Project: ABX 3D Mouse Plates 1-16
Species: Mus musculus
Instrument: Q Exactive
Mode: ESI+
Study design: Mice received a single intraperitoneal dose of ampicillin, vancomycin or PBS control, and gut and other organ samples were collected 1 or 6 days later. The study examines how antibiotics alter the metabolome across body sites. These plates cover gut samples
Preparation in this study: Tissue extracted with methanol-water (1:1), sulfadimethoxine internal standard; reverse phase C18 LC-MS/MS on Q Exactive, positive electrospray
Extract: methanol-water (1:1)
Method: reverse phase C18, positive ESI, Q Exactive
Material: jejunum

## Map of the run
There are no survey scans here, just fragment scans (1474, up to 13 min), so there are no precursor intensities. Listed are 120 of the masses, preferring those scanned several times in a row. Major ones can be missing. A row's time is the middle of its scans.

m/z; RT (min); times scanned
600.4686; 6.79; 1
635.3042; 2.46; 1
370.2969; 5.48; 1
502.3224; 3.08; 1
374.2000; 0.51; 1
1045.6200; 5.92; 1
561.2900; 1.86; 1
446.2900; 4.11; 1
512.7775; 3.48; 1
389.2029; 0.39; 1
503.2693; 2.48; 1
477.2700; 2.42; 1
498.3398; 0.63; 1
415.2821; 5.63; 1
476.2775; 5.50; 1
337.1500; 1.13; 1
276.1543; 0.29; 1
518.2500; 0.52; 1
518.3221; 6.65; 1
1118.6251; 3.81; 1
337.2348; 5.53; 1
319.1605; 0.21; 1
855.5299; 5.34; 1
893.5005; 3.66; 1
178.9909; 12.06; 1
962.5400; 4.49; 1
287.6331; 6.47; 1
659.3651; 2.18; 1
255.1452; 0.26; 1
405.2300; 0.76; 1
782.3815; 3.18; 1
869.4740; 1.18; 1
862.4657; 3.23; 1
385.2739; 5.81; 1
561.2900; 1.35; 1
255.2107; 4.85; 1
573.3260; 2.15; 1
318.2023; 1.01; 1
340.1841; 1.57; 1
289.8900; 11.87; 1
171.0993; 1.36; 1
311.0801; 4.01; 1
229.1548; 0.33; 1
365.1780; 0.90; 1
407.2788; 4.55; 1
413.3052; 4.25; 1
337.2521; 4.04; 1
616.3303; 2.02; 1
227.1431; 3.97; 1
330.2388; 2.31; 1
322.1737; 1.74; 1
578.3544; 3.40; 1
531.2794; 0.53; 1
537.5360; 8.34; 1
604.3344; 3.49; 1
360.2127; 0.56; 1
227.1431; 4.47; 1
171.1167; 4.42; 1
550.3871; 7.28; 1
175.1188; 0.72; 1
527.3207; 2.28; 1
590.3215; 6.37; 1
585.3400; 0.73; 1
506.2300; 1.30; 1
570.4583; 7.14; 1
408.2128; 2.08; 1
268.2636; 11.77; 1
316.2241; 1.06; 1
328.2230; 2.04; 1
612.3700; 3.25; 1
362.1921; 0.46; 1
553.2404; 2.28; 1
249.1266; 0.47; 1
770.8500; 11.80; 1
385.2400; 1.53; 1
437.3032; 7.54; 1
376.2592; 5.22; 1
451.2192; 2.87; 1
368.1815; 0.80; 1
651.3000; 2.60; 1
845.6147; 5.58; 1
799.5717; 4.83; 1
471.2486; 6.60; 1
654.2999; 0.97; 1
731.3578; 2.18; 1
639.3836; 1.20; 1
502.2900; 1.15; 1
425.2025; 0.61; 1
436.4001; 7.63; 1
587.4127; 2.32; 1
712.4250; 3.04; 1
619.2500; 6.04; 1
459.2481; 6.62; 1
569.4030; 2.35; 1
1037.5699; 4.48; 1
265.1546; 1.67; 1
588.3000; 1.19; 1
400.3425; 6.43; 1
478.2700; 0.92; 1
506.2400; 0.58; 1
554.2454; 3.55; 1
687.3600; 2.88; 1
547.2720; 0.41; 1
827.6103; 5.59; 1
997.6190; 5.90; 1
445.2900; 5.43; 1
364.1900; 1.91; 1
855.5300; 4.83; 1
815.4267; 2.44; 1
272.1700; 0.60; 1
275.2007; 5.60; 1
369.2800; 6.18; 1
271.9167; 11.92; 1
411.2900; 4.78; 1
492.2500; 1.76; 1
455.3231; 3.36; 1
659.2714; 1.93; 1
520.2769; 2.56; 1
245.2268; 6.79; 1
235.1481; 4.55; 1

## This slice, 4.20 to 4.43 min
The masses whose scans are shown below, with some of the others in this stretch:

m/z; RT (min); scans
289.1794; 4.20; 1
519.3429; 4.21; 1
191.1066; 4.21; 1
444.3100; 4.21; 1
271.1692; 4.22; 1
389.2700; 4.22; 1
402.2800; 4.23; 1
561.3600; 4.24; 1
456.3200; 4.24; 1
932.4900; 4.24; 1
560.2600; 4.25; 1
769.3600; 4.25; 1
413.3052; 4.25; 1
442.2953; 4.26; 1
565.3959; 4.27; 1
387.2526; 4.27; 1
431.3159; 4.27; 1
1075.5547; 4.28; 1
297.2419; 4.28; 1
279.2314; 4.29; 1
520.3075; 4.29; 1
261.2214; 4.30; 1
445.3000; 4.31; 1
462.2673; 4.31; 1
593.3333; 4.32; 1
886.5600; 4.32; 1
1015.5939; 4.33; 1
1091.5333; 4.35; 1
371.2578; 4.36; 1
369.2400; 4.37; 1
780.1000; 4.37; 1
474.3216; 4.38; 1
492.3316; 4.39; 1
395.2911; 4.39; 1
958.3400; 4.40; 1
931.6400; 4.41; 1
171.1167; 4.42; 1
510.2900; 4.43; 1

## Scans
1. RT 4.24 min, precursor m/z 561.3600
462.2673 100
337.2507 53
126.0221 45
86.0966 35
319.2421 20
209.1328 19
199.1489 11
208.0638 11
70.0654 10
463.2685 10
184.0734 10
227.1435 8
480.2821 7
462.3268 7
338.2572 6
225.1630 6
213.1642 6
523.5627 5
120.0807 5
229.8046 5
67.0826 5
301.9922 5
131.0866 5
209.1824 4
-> Likely formula C28H49NO7S ([M+NH4]+, ion C28H53N2O7S+). (p = 0.96). Likely class: Steroids and steroid derivatives.
Assigned peaks:
  462.3268 C24H48NO5S+
  462.2673 C26H40NO4S+
  319.2421 C16H35N2O2S+
  227.1435 C16H19O+
  213.1642 C16H21+
  208.0638 C7H14NO4S+
  199.1489 C15H19+
  131.0866 C10H11+
  126.0221 C2H8NO3S+
  120.0807 C8H10N+
  86.0966 C5H12N+
  70.0654 C4H8N+

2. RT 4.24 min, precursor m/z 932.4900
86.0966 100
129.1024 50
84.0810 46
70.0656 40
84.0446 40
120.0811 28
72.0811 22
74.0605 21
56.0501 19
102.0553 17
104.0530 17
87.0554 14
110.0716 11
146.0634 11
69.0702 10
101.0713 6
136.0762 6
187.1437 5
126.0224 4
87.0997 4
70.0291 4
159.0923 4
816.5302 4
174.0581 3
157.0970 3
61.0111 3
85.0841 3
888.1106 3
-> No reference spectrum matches. No confident formula. Low-mass fragments fit 136.0762 C8H10NO+, 120.0811 C8H10N+, 110.0716 C5H8N3+, 102.0553 C4H8NO2+, 101.0713 C4H9N2O+, 87.0554 C3H7N2O+, 86.0966 C5H12N+, 84.0810 C5H10N+, 84.0446 C4H6NO+, 74.0605 C3H8NO+, 72.0811 C4H10N+, 70.0656 C4H8N+, 69.0702 C5H9+, 56.0501 C3H6N+.

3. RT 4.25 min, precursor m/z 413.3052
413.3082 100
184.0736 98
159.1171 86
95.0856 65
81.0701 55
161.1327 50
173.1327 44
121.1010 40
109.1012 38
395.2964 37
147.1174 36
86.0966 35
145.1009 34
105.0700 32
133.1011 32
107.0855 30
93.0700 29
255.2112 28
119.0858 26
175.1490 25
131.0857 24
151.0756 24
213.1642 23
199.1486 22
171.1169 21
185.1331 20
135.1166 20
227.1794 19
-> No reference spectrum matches. No confident formula. Low-mass fragments fit 173.1327 C13H17+, 171.1169 C13H15+, 161.1327 C12H17+, 159.1171 C12H15+, 147.1174 C11H15+, 145.1009 C11H13+, 135.1166 C10H15+, 133.1011 C10H13+, 131.0857 C10H11+, 121.1010 C9H13+, 119.0858 C9H11+, 109.1012 C8H13+, 107.0855 C8H11+, 105.0700 C8H9+, 95.0856 C7H11+, 93.0700 C7H9+, 86.0966 C5H12N+, 81.0701 C6H9+.

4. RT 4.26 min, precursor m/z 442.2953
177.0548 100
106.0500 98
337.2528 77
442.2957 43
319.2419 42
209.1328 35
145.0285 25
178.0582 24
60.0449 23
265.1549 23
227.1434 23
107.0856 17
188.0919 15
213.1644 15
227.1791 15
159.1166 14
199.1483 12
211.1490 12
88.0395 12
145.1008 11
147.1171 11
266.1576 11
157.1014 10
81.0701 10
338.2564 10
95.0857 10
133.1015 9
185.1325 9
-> Likely formula C27H43NO6 ([M+H-2H2O]+, ion C27H40NO4+). (p = 0.85). Likely class: Steroids and steroid derivatives.
Assigned peaks:
  442.2957 C27H40NO4+ precursor
  337.2528 C24H33O+
  319.2419 C24H31+
  227.1791 C17H23+
  227.1434 C16H19O+
  213.1644 C16H21+
  211.1490 C16H19+
  209.1328 C16H17+
  199.1483 C15H19+
  188.0919 C8H14NO4+
  185.1325 C14H17+
  177.0548 C10H9O3+
  159.1166 C12H15+
  157.1014 C12H13+
  147.1171 C11H15+
  145.1008 C11H13+
  145.0285 C9H5O2+
  133.1015 C10H13+
  107.0856 C8H11+
  106.0500 C3H8NO3+
  95.0857 C7H11+
  88.0395 C3H6NO2+
  81.0701 C6H9+
  60.0449 C2H6NO+
Ranked candidates for C27H43NO6 [M+H-2H2O]+:
  CC(CCC(=O)NC(CO)C(=O)O)C1CCC2=C3CCC4CC(O)CCC4(C)C3CC(O)C21C (in silico), p=0.15
  something else, p=0.85

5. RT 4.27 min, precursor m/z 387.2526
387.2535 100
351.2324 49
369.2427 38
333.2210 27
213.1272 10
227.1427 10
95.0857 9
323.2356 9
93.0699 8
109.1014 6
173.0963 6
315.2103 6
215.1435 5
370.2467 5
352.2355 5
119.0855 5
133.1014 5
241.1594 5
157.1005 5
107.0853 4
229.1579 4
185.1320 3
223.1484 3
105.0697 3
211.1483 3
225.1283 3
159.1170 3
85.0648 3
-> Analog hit: 3alpha,6beta,7beta,12alpha-Tetrahydroxy-5beta-cholan-24-oic Acid | CC(CCC(=O)O)C1CCC2C3C(O)C(O)C4CC(O)CCC4(C)C3CC(O)C12C | [M+H-2H2O]+ | delta -2.0157 | -H2. That gives C24H35O4+. The formula is firmer than the structure.
Assigned peaks:
  387.2535 C24H35O4+ precursor
  369.2427 C24H33O3+
  351.2324 C24H31O2+
  333.2210 C24H29O+
  315.2103 C24H27+
  241.1594 C17H21O+
  227.1427 C16H19O+
  225.1283 C16H17O+
  223.1484 C17H19+
  215.1435 C15H19O+
  213.1272 C15H17O+
  211.1483 C16H19+
  185.1320 C14H17+
  173.0963 C12H13O+
  159.1170 C12H15+
  157.1005 C12H13+
  133.1014 C10H13+
  119.0855 C9H11+
  107.0853 C8H11+
  105.0697 C8H9+
  95.0857 C7H11+
  93.0699 C7H9+

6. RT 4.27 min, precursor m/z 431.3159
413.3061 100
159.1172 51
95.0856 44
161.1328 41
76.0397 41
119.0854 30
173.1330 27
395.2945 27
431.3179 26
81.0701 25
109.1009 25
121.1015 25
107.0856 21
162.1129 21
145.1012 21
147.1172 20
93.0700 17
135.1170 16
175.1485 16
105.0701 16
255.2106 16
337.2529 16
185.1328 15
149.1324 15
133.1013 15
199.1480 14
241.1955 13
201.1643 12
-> [M+H-2H2O]+ of C27H46O6; probably CC(CCCC(CO)C(=O)O)C1CCC2C3C(O)CC4CC(O)CCC4(C)C3CC(O)C12C or a near isomer. (p = 0.87). Likely class: Steroids and steroid derivatives.
Assigned peaks:
  431.3179 C27H43O4+ precursor
  413.3061 C27H41O3+
  395.2945 C27H39O2+
  337.2529 C24H33O+
  255.2106 C19H27+
  241.1955 C18H25+
  201.1643 C15H21+
  199.1480 C15H19+
  185.1328 C14H17+
  175.1485 C13H19+
  173.1330 C13H17+
  161.1328 C12H17+
  159.1172 C12H15+
  149.1324 C11H17+
  147.1172 C11H15+
  145.1012 C11H13+
  135.1170 C10H15+
  133.1013 C10H13+
  121.1015 C9H13+
  119.0854 C9H11+
  109.1009 C8H13+
  107.0856 C8H11+
  105.0701 C8H9+
  95.0856 C7H11+
  93.0700 C7H9+
  81.0701 C6H9+
Ranked candidates for C27H46O6 [M+H-2H2O]+:
  CC(CCCC(CO)C(=O)O)C1CCC2C3C(O)CC4CC(O)CCC4(C)C3CC(O)C12C, p=0.31
  CC(CCC(O)C(C)C(=O)O)C1CCC2C3C(O)CC4CC(O)CCC4(C)C3CC(O)C12C, p=0.07
  CC(CC(O)CC(C)C1CCC2C3C(O)CC4CC(O)CCC4(C)C3CC(O)C12C)C(=O)O, p=0.04
  something else, p=0.58

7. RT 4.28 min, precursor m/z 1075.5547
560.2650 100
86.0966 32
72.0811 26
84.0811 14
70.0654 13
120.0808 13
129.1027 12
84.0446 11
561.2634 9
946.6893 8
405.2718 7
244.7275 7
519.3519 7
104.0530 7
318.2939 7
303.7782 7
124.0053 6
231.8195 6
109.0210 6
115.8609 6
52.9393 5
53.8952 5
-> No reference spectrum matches. No confident formula. Low-mass fragments fit 120.0808 C8H10N+, 86.0966 C5H12N+, 84.0811 C5H10N+, 84.0446 C4H6NO+, 72.0811 C4H10N+, 70.0654 C4H8N+.

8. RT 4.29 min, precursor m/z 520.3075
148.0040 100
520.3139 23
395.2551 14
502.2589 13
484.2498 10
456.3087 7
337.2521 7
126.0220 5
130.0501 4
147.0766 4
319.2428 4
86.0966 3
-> Best ion formula, uncertain: C27H47NNaO5S+. This scan alone may not settle the call. (p = 0.69).
Assigned peaks:
  456.3087 C26H43NNaO4+
  337.2521 C24H33O+
  130.0501 C5H8NO3+
  126.0220 C2H8NO3S+

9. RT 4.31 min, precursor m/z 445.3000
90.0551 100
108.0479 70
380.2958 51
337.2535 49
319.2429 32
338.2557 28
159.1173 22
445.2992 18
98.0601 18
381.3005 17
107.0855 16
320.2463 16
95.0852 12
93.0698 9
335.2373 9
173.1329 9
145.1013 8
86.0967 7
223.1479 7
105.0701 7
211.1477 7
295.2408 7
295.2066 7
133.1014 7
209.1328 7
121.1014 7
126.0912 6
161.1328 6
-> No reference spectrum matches. No confident formula. Low-mass fragments fit 173.1329 C13H17+, 161.1328 C12H17+, 159.1173 C12H15+, 145.1013 C11H13+, 133.1014 C10H13+, 126.0912 C7H12NO+, 121.1014 C9H13+, 107.0855 C8H11+, 105.0701 C8H9+, 98.0601 C5H8NO+, 95.0852 C7H11+, 93.0698 C7H9+, 90.0551 C3H8NO2+, 86.0967 C5H12N+.

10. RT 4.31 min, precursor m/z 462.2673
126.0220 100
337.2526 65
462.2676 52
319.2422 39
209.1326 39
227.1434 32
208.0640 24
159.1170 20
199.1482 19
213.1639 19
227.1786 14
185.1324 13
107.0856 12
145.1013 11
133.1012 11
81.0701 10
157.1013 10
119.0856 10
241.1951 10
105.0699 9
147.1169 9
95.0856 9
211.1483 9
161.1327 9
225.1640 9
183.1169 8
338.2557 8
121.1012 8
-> Best ion formula, uncertain: C26H40NO4S+. (p = 0.64).
Assigned peaks:
  462.2676 C26H40NO4S+ precursor
  337.2526 C24H33O+
  319.2422 C24H31+
  241.1951 C18H25+
  227.1434 C16H19O+
  225.1640 C17H21+
  213.1639 C16H21+
  211.1483 C16H19+
  209.1326 C16H17+
  208.0640 C7H14NO4S+
  199.1482 C15H19+
  185.1324 C14H17+
  183.1169 C14H15+
  161.1327 C12H17+
  159.1170 C12H15+
  157.1013 C12H13+
  147.1169 C11H15+
  145.1013 C11H13+
  133.1012 C10H13+
  126.0220 C2H8NO3S+
  121.1012 C9H13+
  119.0856 C9H11+
  107.0856 C8H11+
  105.0699 C8H9+
  95.0856 C7H11+
  81.0701 C6H9+

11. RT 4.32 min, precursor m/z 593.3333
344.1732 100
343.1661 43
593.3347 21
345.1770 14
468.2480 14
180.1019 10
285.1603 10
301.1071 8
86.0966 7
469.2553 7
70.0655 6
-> Likely formula C33H44N4O6 ([M+H]+, ion C33H45N4O6+). (p = 0.74). Likely class: Tetrapyrroles and derivatives.
Assigned peaks:
  593.3347 C33H45N4O6+ precursor
  468.2480 C26H34N3O5+
  344.1732 C19H24N2O4+•
  343.1661 C19H23N2O4+
  301.1071 C17H17O5+
  285.1603 C17H21N2O2+
  180.1019 C10H14NO2+
  86.0966 C5H12N+
  70.0655 C4H8N+
Ranked candidates for C33H44N4O6 [M+H]+:
  CCC1=C(C)C(Cc2[nH]c(C=C3N=C(CC4NC(=O)C(C)C4CC)C(C)=C3CCC(=O)O)c(CCC(=O)O)c2C)NC1=O (in silico), p=0.16
  something else, p=0.84

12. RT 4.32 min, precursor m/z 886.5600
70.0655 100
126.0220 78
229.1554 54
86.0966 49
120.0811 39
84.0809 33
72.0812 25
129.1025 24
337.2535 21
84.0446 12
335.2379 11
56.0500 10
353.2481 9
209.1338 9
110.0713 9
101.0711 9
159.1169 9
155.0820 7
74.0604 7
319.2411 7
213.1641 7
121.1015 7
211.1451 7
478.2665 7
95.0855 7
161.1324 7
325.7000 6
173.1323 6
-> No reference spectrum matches. No confident formula. Low-mass fragments fit 173.1323 C13H17+, 161.1324 C12H17+, 159.1169 C12H15+, 155.0820 C7H11N2O2+, 121.1015 C9H13+, 120.0811 C8H10N+, 110.0713 C5H8N3+, 101.0711 C4H9N2O+, 95.0855 C7H11+, 86.0966 C5H12N+, 84.0809 C5H10N+, 84.0446 C4H6NO+, 74.0604 C3H8NO+, 72.0812 C4H10N+, 70.0655 C4H8N+, 56.0500 C3H6N+.

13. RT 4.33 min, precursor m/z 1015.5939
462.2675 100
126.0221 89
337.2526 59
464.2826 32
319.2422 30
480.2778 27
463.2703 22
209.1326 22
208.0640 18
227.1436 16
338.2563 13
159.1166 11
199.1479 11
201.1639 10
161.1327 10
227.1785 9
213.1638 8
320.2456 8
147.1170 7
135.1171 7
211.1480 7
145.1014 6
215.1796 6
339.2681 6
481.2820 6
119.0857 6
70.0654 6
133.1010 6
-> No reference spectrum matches. No confident formula. Low-mass fragments fit 161.1327 C12H17+, 159.1166 C12H15+, 147.1170 C11H15+, 145.1014 C11H13+, 135.1171 C10H15+, 133.1010 C10H13+, 119.0857 C9H11+, 70.0654 C4H8N+.

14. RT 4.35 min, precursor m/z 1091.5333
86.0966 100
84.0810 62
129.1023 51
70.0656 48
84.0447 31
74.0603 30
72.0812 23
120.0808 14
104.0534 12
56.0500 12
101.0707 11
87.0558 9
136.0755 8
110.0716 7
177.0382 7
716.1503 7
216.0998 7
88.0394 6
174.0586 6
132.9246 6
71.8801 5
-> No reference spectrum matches. No confident formula. Low-mass fragments fit 120.0808 C8H10N+, 110.0716 C5H8N3+, 101.0707 C4H9N2O+, 88.0394 C3H6NO2+, 87.0558 C3H7N2O+, 86.0966 C5H12N+, 84.0810 C5H10N+, 84.0447 C4H6NO+, 74.0603 C3H8NO+, 72.0812 C4H10N+, 70.0656 C4H8N+, 56.0500 C3H6N+.

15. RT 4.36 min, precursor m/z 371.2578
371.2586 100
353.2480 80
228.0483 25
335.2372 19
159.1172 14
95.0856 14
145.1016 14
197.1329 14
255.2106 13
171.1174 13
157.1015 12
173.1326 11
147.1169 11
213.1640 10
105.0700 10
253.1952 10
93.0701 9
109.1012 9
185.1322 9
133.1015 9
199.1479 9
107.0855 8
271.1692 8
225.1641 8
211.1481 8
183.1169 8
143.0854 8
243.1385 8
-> Likely formula C24H38O5 ([M+H-2H2O]+, ion C24H35O3+). (p = 0.77). Likely class: Steroids and steroid derivatives.
Assigned peaks:
  371.2586 C24H35O3+ precursor
  353.2480 C24H33O2+
  335.2372 C24H31O+
  271.1692 C18H23O2+
  255.2106 C19H27+
  253.1952 C19H25+
  243.1385 C16H19O2+
  225.1641 C17H21+
  213.1640 C16H21+
  211.1481 C16H19+
  199.1479 C15H19+
  197.1329 C15H17+
  185.1322 C14H17+
  183.1169 C14H15+
  173.1326 C13H17+
  171.1174 C13H15+
  159.1172 C12H15+
  157.1015 C12H13+
  147.1169 C11H15+
  145.1016 C11H13+
  143.0854 C11H11+
  133.1015 C10H13+
  109.1012 C8H13+
  107.0855 C8H11+
  105.0700 C8H9+
  95.0856 C7H11+
  93.0701 C7H9+
Ranked candidates for C24H38O5 [M+H-2H2O]+:
  CC(CCC(=O)O)C1CCC2C3C(=CC(O)C12C)C1(C)CCC(O)CC1CC3O, p=0.12
  CC(CCC(=O)O)C1CCC2C3C(=O)C(O)C4CC(O)CCC4(C)C3CCC12C, p=0.10
  CC(CCC(=O)O)C1CCC2C3C(O)C=C4CC(O)CCC4(C)C3C(O)CC12C, p=0.03
  something else, p=0.75

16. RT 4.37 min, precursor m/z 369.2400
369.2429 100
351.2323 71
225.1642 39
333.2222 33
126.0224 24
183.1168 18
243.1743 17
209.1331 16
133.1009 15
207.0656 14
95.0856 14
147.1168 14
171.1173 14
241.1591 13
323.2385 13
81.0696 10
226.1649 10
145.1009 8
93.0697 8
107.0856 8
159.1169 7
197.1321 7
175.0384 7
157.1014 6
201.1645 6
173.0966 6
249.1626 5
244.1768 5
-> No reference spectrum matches. No confident formula. Low-mass fragments fit 171.1173 C13H15+, 159.1169 C12H15+, 157.1014 C12H13+, 147.1168 C11H15+, 145.1009 C11H13+, 133.1009 C10H13+, 107.0856 C8H11+, 95.0856 C7H11+, 93.0697 C7H9+, 81.0696 C6H9+.

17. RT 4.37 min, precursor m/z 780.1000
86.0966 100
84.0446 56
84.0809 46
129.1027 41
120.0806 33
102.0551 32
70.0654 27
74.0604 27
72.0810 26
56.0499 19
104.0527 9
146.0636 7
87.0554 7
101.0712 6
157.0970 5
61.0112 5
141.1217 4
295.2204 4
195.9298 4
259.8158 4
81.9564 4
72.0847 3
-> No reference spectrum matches. No confident formula. Low-mass fragments fit 157.0970 C7H13N2O2+, 120.0806 C8H10N+, 102.0551 C4H8NO2+, 101.0712 C4H9N2O+, 87.0554 C3H7N2O+, 86.0966 C5H12N+, 84.0809 C5H10N+, 84.0446 C4H6NO+, 74.0604 C3H8NO+, 72.0810 C4H10N+, 70.0654 C4H8N+, 56.0499 C3H6N+.

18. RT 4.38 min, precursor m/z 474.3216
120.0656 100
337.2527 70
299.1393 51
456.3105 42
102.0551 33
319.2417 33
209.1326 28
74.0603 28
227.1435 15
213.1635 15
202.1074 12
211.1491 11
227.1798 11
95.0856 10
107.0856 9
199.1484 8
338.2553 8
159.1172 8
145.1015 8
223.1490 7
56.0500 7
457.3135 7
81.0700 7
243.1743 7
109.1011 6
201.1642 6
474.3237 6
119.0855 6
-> Tentatively Thr-CA, CC(O)C(NC(=O)CCC(C)C1CCC2C3C(O)CC4CC(O)CCC4(C)C3CC(O)C12C)C(=O)O (C28H47NO7, [M+H-2H2O]+). (p = 0.56). Likely class: Steroids and steroid derivatives.
Assigned peaks:
  474.3237 C28H44NO5+ precursor
  456.3105 C28H42NO4+
  337.2527 C24H33O+
  243.1743 C17H23O+
  227.1798 C17H23+
  227.1435 C16H19O+
  223.1490 C17H19+
  213.1635 C16H21+
  211.1491 C16H19+
  209.1326 C16H17+
  202.1074 C9H16NO4+
  201.1642 C15H21+
  199.1484 C15H19+
  159.1172 C12H15+
  145.1015 C11H13+
  120.0656 C4H10NO3+
  119.0855 C9H11+
  109.1011 C8H13+
  107.0856 C8H11+
  102.0551 C4H8NO2+
  95.0856 C7H11+
  81.0700 C6H9+
  74.0603 C3H8NO+
  56.0500 C3H6N+
Ranked candidates for C28H47NO7 [M+H-2H2O]+:
  Thr-CA, CC(O)C(NC(=O)CCC(C)C1CCC2C3C(O)CC4CC(O)CCC4(C)C3CC(O)C12C)C(=O)O, p=0.56
  CC(CCC(=O)NC(CCO)C(=O)O)C1CCC2C3C(O)CC4CC(O)CCC4(C)C3CC(O)C12C (in silico), p=0.04
  something else, p=0.40

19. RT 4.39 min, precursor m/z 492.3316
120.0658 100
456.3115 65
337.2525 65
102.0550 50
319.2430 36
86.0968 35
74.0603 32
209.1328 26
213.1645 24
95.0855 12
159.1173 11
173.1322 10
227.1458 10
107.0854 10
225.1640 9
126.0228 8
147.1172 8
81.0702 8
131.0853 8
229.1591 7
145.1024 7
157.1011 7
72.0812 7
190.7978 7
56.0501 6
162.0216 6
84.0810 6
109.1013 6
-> Appears at about the same time as scan 18, and together they fit one molecule, C28H47NO7, as [M+H-2H2O]+ there and [M+H-H2O]+ here. That would make the ion C28H46NO6+.
Assigned peaks:
  456.3115 C28H42NO4+
  229.1591 C16H21O+
  225.1640 C17H21+
  213.1645 C16H21+
  209.1328 C16H17+
  173.1322 C13H17+
  159.1173 C12H15+
  157.1011 C12H13+
  147.1172 C11H15+
  131.0853 C10H11+
  120.0658 C4H10NO3+
  109.1013 C8H13+
  107.0854 C8H11+
  102.0550 C4H8NO2+
  95.0855 C7H11+
  86.0968 C5H12N+
  84.0810 C5H10N+
  81.0702 C6H9+
  74.0603 C3H8NO+
  72.0812 C4H10N+
  56.0501 C3H6N+

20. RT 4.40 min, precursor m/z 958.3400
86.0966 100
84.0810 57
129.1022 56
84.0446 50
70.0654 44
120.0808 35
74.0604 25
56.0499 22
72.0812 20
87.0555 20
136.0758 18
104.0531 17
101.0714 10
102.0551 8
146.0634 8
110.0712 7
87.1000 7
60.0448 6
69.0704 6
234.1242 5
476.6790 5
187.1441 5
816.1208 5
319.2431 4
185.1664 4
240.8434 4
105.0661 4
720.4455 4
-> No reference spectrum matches. No confident formula. Low-mass fragments fit 136.0758 C8H10NO+, 120.0808 C8H10N+, 110.0712 C5H8N3+, 102.0551 C4H8NO2+, 101.0714 C4H9N2O+, 87.0555 C3H7N2O+, 86.0966 C5H12N+, 84.0810 C5H10N+, 84.0446 C4H6NO+, 74.0604 C3H8NO+, 72.0812 C4H10N+, 70.0654 C4H8N+, 69.0704 C5H9+, 60.0448 C2H6NO+, 56.0499 C3H6N+.

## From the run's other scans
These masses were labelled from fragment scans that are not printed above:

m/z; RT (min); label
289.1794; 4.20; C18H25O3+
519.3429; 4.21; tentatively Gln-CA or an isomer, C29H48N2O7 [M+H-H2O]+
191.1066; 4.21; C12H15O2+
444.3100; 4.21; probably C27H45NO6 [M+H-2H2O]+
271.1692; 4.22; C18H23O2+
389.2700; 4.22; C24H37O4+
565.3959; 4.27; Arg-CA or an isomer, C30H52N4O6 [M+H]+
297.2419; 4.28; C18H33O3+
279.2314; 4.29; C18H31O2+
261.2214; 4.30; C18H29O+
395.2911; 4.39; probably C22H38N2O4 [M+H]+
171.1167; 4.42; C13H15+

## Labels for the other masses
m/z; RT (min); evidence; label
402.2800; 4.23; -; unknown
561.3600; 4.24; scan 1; probably C28H49NO7S [M+NH4]+
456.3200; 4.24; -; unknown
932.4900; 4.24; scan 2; unknown
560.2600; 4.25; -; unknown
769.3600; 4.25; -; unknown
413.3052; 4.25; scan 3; unknown
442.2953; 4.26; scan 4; probably C27H43NO6 [M+H-2H2O]+
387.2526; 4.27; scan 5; C24H35O4+
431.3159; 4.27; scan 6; likely CC(CCCC(CO)C(=O)O)C1CCC2C3C(O)CC4CC(O)CCC4(C)C3CC(O)C12C or an isomer, C27H46O6 [M+H-2H2O]+
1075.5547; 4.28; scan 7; unknown
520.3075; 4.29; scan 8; tentatively C27H47NNaO5S+
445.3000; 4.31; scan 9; unknown
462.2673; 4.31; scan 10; tentatively C26H40NO4S+
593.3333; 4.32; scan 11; probably C33H44N4O6 [M+H]+
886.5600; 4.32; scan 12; unknown
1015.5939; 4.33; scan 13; unknown
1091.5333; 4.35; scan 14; unknown
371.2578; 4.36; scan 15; probably C24H38O5 [M+H-2H2O]+
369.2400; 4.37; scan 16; unknown
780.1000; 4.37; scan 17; unknown
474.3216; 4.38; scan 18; tentatively Thr-CA, C28H47NO7 [M+H-2H2O]+
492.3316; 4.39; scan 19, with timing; probably [M+H-H2O]+ of the molecule that gives 474.3216 (tentatively Thr-CA)
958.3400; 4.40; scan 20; unknown
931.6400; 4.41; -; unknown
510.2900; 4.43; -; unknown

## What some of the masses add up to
- At 4.38 min, 2 masses probably come from one molecule, tentatively Thr-CA (C28H47NO7): 474.3216 [M+H-2H2O]+ and 492.3316 [M+H-H2O]+.